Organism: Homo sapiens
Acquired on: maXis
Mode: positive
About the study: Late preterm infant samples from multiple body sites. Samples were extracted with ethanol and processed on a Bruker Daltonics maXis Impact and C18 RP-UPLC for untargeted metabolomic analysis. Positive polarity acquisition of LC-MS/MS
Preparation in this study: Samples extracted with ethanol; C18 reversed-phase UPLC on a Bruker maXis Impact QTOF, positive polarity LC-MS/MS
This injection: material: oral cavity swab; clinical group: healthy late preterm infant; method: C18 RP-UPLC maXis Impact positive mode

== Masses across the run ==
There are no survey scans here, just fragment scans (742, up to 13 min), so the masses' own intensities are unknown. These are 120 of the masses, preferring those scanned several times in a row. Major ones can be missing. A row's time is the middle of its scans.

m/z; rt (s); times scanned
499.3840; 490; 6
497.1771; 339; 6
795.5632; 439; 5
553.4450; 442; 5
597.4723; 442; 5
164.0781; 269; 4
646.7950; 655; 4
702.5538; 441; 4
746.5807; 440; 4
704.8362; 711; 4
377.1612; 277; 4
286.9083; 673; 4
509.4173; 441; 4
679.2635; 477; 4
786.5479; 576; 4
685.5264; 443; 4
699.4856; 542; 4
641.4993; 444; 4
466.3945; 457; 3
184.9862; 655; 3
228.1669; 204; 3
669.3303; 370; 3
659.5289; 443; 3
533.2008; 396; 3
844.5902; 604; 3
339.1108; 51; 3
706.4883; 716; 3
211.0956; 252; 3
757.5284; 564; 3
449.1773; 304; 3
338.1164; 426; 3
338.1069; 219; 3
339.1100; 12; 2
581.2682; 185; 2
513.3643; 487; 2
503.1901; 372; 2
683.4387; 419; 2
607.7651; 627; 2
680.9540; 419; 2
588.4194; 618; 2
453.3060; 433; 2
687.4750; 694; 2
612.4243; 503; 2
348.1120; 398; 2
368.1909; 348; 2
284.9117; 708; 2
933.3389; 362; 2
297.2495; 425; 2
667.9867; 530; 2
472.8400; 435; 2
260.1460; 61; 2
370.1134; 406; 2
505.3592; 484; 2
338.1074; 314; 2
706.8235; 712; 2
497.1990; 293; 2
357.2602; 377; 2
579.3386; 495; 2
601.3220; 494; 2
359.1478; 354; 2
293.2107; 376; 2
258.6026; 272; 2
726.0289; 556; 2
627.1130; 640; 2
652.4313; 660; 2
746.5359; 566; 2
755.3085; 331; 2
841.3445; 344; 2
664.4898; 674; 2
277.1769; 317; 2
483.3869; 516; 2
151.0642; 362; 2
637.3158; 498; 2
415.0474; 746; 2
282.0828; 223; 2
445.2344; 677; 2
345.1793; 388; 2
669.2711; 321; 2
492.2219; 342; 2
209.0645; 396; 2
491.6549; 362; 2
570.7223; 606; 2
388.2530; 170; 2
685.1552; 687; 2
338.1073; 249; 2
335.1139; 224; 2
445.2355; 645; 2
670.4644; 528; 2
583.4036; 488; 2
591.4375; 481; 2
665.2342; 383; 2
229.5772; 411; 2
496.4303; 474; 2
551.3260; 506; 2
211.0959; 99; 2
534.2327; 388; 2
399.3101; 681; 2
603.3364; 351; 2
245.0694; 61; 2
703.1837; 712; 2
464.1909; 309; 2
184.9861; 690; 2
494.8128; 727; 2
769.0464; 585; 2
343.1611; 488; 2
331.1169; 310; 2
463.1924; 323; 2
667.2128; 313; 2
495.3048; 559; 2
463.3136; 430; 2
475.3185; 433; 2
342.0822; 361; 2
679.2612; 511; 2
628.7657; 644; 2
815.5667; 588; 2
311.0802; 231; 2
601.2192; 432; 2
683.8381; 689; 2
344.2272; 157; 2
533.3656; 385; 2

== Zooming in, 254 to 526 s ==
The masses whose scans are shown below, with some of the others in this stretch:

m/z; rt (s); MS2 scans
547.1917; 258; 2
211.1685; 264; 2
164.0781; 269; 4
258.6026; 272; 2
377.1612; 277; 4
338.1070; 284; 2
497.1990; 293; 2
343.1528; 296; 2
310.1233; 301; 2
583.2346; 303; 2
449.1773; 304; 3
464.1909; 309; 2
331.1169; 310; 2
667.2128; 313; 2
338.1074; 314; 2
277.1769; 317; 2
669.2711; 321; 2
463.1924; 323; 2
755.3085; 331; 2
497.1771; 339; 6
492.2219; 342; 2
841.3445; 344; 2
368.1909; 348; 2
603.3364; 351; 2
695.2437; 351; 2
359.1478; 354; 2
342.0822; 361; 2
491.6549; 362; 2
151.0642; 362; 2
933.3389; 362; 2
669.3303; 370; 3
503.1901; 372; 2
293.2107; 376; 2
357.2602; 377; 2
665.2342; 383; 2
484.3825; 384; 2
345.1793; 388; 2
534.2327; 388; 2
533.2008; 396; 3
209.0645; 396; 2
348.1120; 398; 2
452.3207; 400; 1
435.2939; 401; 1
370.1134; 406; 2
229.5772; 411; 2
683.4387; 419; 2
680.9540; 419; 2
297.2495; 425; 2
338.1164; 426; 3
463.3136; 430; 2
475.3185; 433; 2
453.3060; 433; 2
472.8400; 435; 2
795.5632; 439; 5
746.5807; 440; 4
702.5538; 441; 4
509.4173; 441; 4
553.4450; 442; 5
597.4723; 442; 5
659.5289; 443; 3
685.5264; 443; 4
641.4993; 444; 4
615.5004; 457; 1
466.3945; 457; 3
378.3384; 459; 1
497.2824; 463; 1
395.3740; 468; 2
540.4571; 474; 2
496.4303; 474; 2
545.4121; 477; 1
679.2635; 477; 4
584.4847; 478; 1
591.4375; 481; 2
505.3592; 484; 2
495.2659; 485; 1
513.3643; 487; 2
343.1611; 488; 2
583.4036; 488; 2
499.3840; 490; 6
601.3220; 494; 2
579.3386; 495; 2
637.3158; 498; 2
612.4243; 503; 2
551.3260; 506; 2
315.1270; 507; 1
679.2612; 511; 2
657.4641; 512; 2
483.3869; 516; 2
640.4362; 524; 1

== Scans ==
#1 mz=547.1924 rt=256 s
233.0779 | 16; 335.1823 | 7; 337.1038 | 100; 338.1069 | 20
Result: Ranked ion formulas (unconfirmed): C26H31N2O11+, score 0.10.

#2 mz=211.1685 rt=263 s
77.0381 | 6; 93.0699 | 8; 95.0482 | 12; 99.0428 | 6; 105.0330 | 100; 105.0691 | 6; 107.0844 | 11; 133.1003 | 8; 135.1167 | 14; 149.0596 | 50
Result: The ion is C13H23O2+.

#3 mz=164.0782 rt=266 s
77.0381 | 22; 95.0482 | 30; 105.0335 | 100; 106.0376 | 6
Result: The ion is C10H11O2+. What was isolated is the M+1 isotope of that ion. Confidence 0.91.

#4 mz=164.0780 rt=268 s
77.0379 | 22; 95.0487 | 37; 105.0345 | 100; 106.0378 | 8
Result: Ion formula probably C10H11O2+. What was isolated is the M+1 isotope of that ion. Confidence 0.88.

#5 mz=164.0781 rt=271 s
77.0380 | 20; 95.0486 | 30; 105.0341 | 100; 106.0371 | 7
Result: The ion is C10H11O2+. What was isolated is the M+1 isotope of that ion. Confidence 0.97.

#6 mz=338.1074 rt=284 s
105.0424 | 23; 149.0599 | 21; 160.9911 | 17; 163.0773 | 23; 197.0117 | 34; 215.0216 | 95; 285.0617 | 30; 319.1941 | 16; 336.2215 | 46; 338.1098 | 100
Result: Ion formula probably C18H18NaO5+. What was isolated is the M+1 isotope of that ion.

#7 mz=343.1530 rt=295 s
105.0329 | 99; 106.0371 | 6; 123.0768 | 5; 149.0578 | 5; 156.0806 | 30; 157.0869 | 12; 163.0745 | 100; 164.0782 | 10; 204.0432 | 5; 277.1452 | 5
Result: Ion C20H23O5+, likely [M+H]+ of C20H22O5; structure open. Confidence 0.79.
Peak assignments:
105.0329 C7H5O+
163.0745 C10H11O2+
277.1452 C16H21O4+ (C4H2O lost)

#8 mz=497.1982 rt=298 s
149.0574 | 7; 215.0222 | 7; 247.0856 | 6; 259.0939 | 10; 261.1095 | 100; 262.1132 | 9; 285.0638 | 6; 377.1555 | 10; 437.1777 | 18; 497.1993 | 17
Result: Ion formula probably C22H34NaO11+. A better scan would help confirm this. Confidence 0.73.
Peak assignments:
149.0574 C7H10NaO2+
261.1095 C13H18NaO4+
285.0638 C12H13O8+
377.1555 C18H26NaO7+
437.1777 C20H30NaO9+ (C2H4O2 lost)
497.1993 C22H34NaO11+ (precursor)

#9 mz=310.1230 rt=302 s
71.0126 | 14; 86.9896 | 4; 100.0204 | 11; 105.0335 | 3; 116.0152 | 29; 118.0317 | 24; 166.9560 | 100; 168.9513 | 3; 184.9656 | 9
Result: Ion formula probably C12H25NO4PS+. Confidence 0.67.
Peak assignments:
86.9896 C3H3OS+
100.0204 C4H6NS+
118.0317 C4H8NOS+
166.9560 C3H4O4PS+
Chance of each structure for C12H24NO4PS [M+H]+:
CCCCOP(=O)(OCCCC)SC=CC(=O)NC (in silico), p=0.13
other, p=0.87

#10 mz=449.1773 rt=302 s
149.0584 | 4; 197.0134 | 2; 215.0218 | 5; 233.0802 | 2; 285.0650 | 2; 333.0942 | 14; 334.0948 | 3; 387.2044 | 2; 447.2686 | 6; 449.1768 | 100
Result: Ion formula probably C21H30NaO9+. A better scan would help confirm this. Confidence 0.72.
Peak assignments:
333.0942 C15H18NaO7+
449.1768 C21H30NaO9+ (precursor)

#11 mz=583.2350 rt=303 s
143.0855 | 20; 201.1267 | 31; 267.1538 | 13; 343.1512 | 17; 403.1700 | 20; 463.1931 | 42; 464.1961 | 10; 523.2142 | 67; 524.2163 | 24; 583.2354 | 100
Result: Ion C26H40NaO13+, likely [M+Na]+ of C26H40O13; structure open. Confidence 0.72.
Peak assignments:
143.0855 C11H11+
343.1512 C18H24NaO5+
403.1700 C20H28NaO7+
523.2142 C24H36NaO11+ (C2H4O2 lost)
583.2354 C26H40NaO13+ (precursor)

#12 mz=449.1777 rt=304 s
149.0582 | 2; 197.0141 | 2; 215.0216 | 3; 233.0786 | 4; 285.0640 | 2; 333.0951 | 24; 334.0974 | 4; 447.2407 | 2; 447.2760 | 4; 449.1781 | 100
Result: Ion formula probably C21H30NaO9+. Confidence 0.73.
Peak assignments:
215.0216 C8H7O7+
285.0640 C12H13O8+
333.0951 C15H18NaO7+
449.1781 C21H30NaO9+ (precursor)

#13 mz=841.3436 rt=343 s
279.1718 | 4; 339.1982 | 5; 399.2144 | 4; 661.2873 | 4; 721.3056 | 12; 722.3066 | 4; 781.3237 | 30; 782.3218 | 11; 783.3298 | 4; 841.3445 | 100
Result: Mass differences fit C2H4O2 to 781.3237, C6H12O6 to 661.2873.

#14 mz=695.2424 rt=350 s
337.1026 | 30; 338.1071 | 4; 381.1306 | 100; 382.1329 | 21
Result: Ranked ion formulas (unconfirmed): C29H43O19+, score 0.22.

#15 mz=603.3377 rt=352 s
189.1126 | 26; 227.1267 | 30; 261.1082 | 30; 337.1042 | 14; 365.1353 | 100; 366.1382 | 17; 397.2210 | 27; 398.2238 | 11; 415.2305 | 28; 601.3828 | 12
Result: The ion is C30H51O12+. A better scan would help confirm this. Much of the strong signal is not assigned to this ion.

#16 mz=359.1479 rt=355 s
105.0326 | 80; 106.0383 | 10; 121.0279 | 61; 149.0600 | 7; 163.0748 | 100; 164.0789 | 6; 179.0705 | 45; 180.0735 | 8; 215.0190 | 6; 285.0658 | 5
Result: Ion C20H23O6+, likely [M+H]+ of C20H22O6; structure open. Confidence 0.95. Class: Benzene and substituted derivatives.
Peak assignments:
105.0326 C7H5O+
121.0279 C7H5O2+
149.0600 C9H9O2+
163.0748 C10H11O2+
179.0705 C10H11O3+

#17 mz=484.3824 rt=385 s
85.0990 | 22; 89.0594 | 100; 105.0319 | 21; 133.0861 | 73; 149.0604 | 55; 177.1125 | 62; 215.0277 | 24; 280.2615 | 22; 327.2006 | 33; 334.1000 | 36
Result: The ion is C24H54NO8+. Confidence 0.98. Class: Organooxygen compounds.
Peak assignments:
89.0594 C4H9O2+
105.0319 C7H5O+
133.0861 C6H13O3+
149.0604 C9H9O2+
177.1125 C8H17O4+
327.2006 C14H31O8+

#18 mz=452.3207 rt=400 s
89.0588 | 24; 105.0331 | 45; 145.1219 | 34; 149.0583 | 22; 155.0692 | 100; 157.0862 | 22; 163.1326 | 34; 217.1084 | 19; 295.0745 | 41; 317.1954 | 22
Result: [M+NH4]+ of C22H42O8; best candidate, uncertain: Bis[2-(2-butoxyethoxy)ethyl] hexandioate, CCCCOCCOCCOC(=O)CCCCC(=O)OCCOCCOCCCC. Confidence 0.66.
Peak assignments:
89.0588 C4H9O2+
105.0331 C7H5O+
145.1219 C8H17O2+
149.0583 C9H9O2+
155.0692 C8H11O3+
157.0862 C8H13O3+
163.1326 C8H19O3+
217.1084 C10H17O5+
Chance of each structure for C22H42O8 [M+NH4]+:
Bis[2-(2-butoxyethoxy)ethyl] hexandioate, CCCCOCCOCCOC(=O)CCCCC(=O)OCCOCCOCCCC, p=0.66
bis[2-[2-(2-methylpropoxy)ethoxy]ethyl] hexanedioate, CC(C)COCCOCCOC(=O)CCCCC(=O)OCCOCCOCC(C)C, p=0.05
other, p=0.29

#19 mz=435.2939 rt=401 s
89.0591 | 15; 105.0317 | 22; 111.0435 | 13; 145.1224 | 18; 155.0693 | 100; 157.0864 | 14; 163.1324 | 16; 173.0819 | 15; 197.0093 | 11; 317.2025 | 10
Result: Comes out with scan 18, and the two masses fit one molecule, C22H42O8, as [M+NH4]+ there and [M+H]+ here. The ion is then C22H43O8+.
Peak assignments:
89.0591 C4H9O2+
111.0435 C6H7O2+
145.1224 C8H17O2+
155.0693 C8H11O3+
157.0864 C8H13O3+
163.1324 C8H19O3+
173.0819 C8H13O4+

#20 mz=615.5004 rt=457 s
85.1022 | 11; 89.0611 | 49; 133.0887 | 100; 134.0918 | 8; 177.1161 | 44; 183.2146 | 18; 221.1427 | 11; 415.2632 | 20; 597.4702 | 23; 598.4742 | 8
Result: Small ions: 89.0611 C4H9O2+, 85.1022 C6H13+. Often a marker: 89.0611 (polyethylene glycol unit); isomers are possible.

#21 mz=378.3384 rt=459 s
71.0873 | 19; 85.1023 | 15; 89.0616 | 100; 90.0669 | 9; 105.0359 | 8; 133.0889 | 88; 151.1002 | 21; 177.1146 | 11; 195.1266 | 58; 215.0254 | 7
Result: Small ions: 89.0616 C4H9O2+, 85.1023 C6H13+, 71.0873 C5H11+. Often a marker: 89.0616 (polyethylene glycol unit); isomers are possible.

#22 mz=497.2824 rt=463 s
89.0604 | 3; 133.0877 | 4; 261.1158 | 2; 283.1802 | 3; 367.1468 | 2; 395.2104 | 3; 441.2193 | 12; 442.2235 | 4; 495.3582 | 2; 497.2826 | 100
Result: Mass differences fit C4H8 to 441.2193. Small ions: 89.0604 C4H9O2+. Often a marker: 89.0604 (polyethylene glycol unit); isomers are possible.

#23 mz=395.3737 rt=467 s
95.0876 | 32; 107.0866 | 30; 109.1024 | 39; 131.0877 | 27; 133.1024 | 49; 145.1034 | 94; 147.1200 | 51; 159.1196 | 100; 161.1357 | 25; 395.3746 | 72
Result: Small ions: 109.1024 C8H13+, 107.0866 C8H11+, 95.0876 C7H11+.

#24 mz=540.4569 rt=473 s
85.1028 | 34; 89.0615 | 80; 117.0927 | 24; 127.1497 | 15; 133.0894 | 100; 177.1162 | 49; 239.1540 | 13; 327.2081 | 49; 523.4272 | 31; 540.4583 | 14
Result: Ion formula probably C32H62NO5+. A better scan would help confirm this. Confidence 0.61.
Peak assignments:
85.1028 C6H13+
117.0927 C6H13O2+
127.1497 C9H19+
540.4583 C32H62NO5+ (precursor)

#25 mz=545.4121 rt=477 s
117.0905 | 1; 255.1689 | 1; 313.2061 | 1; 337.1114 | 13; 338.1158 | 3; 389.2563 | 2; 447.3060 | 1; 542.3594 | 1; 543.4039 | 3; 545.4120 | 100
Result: Ion formula probably C32H58NaO5+. Another ion of the same compound would help confirm this.

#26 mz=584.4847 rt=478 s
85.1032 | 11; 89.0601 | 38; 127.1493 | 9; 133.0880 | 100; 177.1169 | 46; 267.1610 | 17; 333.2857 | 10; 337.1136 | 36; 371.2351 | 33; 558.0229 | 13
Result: Small ions: 127.1493 C9H19+, 89.0601 C4H9O2+, 85.1032 C6H13+. Often a marker: 89.0601 (polyethylene glycol unit); isomers are possible.

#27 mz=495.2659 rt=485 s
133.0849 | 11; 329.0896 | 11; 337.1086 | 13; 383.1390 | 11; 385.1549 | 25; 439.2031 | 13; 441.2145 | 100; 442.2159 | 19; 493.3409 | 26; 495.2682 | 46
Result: Ion formula probably C30H40O4P+. A better scan would help confirm this. Confidence 0.78.
Peak assignments:
383.1390 C22H24O4P+
385.1549 C22H26O4P+
439.2031 C26H32O4P+ (C4H8 lost)
441.2145 C26H34O4P+ (C4H6 lost)
495.2682 C30H40O4P+ (precursor)
Chance of each structure for C30H39O4P [M+H]+:
tris(4-tert-butylphenyl) phosphate, CC(C)(C)c1ccc(OP(=O)(Oc2ccc(C(C)(C)C)cc2)Oc2ccc(C(C)(C)C)cc2)cc1, p=0.25
tris[4-(2-methylpropyl)phenyl] phosphate, CC(C)Cc1ccc(OP(=O)(Oc2ccc(CC(C)C)cc2)Oc2ccc(CC(C)C)cc2)cc1, p=0.09
Tris(tert-butylphenyl) phosphate, CC(C)(C)c1ccccc1OP(=O)(Oc1ccccc1C(C)(C)C)Oc1ccccc1C(C)(C)C, p=0.04
other, p=0.62

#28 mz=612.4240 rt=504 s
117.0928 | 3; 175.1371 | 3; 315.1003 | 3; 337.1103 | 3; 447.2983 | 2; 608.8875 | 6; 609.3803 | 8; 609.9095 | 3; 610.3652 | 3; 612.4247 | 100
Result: Small ions: 117.0928 C6H13O2+.

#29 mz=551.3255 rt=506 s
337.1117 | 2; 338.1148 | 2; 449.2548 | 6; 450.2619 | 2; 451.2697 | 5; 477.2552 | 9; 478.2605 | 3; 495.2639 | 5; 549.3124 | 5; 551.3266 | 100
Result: Ion C33H44FN2O4+, likely [M+H]+ of C33H43FN2O4; structure open. A better scan would help confirm this. Confidence 0.70.
Peak assignments:
451.2697 C29H36FO3+
477.2552 C29H34FN2O3+ (C4H10O lost)
495.2639 C29H36FN2O4+ (C4H8 lost)
551.3266 C33H44FN2O4+ (precursor)
Chance of each structure for C33H43FN2O4 [M+H]+:
Cc1nc2c(cc(C3CCC(C)(C)CC3)n2C)c(-c2cc(F)c3c(c2C)CCCO3)c1C(OC(C)(C)C)C(=O)O, p=0.27
other, p=0.73

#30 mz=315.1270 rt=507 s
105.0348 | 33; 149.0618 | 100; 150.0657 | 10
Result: [M+H]+ of C18H18O5; probably Diethylene glycol dibenzoate, O=C(OCCOCCOC(=O)c1ccccc1)c1ccccc1 or a near isomer. Confidence 0.89.
Peak assignments:
105.0348 C7H5O+
149.0618 C9H9O2+
Chance of each structure for C18H18O5 [M+H]+:
Diethylene glycol dibenzoate, O=C(OCCOCCOC(=O)c1ccccc1)c1ccccc1, p=0.45
other, p=0.55

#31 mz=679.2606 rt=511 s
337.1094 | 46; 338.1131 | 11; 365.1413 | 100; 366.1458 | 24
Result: Ranked ion formulas (unconfirmed): C33H43O15+, score 0.44.

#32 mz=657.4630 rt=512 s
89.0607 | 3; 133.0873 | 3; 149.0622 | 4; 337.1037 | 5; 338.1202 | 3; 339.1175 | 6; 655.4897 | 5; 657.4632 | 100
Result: Ion formula probably C34H66NaO10+. A better scan would help confirm this.

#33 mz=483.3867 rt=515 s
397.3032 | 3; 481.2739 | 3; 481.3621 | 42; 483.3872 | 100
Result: Ion formula probably C30H52NaO3+. A better scan would help confirm this.

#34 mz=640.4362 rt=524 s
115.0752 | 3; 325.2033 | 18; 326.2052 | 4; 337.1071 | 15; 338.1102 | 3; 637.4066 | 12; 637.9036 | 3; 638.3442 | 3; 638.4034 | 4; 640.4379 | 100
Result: Ranked ion formulas (unconfirmed): C35H63NO7P+, score 0.13.

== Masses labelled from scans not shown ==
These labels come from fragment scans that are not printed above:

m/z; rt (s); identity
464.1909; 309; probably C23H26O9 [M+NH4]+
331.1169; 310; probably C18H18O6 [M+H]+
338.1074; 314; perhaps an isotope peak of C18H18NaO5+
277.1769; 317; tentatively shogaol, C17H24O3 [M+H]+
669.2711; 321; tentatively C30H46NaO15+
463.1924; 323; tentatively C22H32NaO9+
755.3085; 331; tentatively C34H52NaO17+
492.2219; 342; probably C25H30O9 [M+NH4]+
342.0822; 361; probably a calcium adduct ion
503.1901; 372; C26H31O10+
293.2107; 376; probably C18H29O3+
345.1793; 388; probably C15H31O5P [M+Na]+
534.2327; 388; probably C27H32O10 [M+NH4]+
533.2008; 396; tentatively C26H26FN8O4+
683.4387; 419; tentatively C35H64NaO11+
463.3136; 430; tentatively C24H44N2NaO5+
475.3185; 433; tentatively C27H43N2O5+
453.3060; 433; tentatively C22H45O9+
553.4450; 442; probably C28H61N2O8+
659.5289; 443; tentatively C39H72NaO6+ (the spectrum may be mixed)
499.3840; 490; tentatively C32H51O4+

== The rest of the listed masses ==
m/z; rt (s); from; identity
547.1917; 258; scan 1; no label
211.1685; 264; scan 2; probably C13H23O2+
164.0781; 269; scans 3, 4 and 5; perhaps an isotope peak of C10H11O2+
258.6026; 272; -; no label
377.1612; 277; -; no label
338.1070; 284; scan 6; perhaps an isotope peak of C18H18NaO5+
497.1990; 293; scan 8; tentatively C22H34NaO11+
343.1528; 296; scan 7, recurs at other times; probably C20H22O5 [M+H]+ (perhaps background, or a peak's tail)
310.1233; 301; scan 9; tentatively C12H25NO4PS+
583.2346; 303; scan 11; probably C26H40O13 [M+Na]+
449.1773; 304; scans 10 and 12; tentatively C21H30NaO9+
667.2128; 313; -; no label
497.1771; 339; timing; probably [M+Na]+ of the molecule that gives 492.2219 (C25H30O9)
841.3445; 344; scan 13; no label
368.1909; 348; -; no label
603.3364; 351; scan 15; probably C30H51O12+ (the spectrum may be mixed)
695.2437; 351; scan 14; no label
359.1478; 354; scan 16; probably C20H22O6 [M+H]+
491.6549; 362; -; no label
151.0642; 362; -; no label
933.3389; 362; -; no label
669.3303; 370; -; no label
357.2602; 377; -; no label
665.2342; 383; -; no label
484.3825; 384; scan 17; C24H54NO8+
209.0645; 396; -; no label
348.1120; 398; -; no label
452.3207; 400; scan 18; tentatively Bis[2-(2-butoxyethoxy)ethyl] hexandioate, C22H42O8 [M+NH4]+, usually a lab contaminant
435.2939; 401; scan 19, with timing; probably [M+H]+ of the molecule that gives 452.3207 (tentatively Bis[2-(2-butoxyethoxy)ethyl] hexandioate), usually a lab contaminant
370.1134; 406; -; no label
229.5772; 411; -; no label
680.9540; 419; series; likely a PEG-type polymer or detergent, in a series with steps of C2H4O
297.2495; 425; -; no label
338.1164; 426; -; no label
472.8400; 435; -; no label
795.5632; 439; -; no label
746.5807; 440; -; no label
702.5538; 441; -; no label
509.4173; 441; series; likely a PEG-type polymer or detergent, in a series with steps of C2H4O
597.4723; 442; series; likely a PEG-type polymer or detergent, in a series with steps of C2H4O
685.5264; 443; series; likely a PEG-type polymer or detergent, in a series with steps of C2H4O
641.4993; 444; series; likely a PEG-type polymer or detergent, in a series with steps of C2H4O
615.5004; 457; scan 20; no label
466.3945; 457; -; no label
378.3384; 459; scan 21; no label
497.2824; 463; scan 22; no label
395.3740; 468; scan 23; no label
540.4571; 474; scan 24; tentatively C32H62NO5+
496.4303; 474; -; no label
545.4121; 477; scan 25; tentatively C32H58NaO5+
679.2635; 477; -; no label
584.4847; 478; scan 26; no label
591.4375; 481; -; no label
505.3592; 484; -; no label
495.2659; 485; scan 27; tentatively C30H40O4P+
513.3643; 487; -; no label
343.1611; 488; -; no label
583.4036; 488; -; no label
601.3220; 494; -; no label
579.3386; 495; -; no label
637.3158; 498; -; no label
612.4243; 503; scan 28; no label
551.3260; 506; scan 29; probably C33H43FN2O4 [M+H]+
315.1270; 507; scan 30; likely Diethylene glycol dibenzoate or an isomer, C18H18O5 [M+H]+, usually a lab contaminant
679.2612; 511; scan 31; no label
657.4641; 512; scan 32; tentatively C34H66NaO10+
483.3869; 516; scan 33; tentatively C30H52NaO3+
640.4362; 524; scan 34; no label

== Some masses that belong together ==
- At 342 s, 2 masses probably come from one molecule, C25H30O9: 492.2219 [M+NH4]+ and 497.1771 [M+Na]+.
- At 400 s, 2 masses probably come from one molecule, tentatively Bis[2-(2-butoxyethoxy)ethyl] hexandioate (C22H42O8), usually a lab contaminant: 452.3207 [M+NH4]+ and 435.2939 [M+H]+.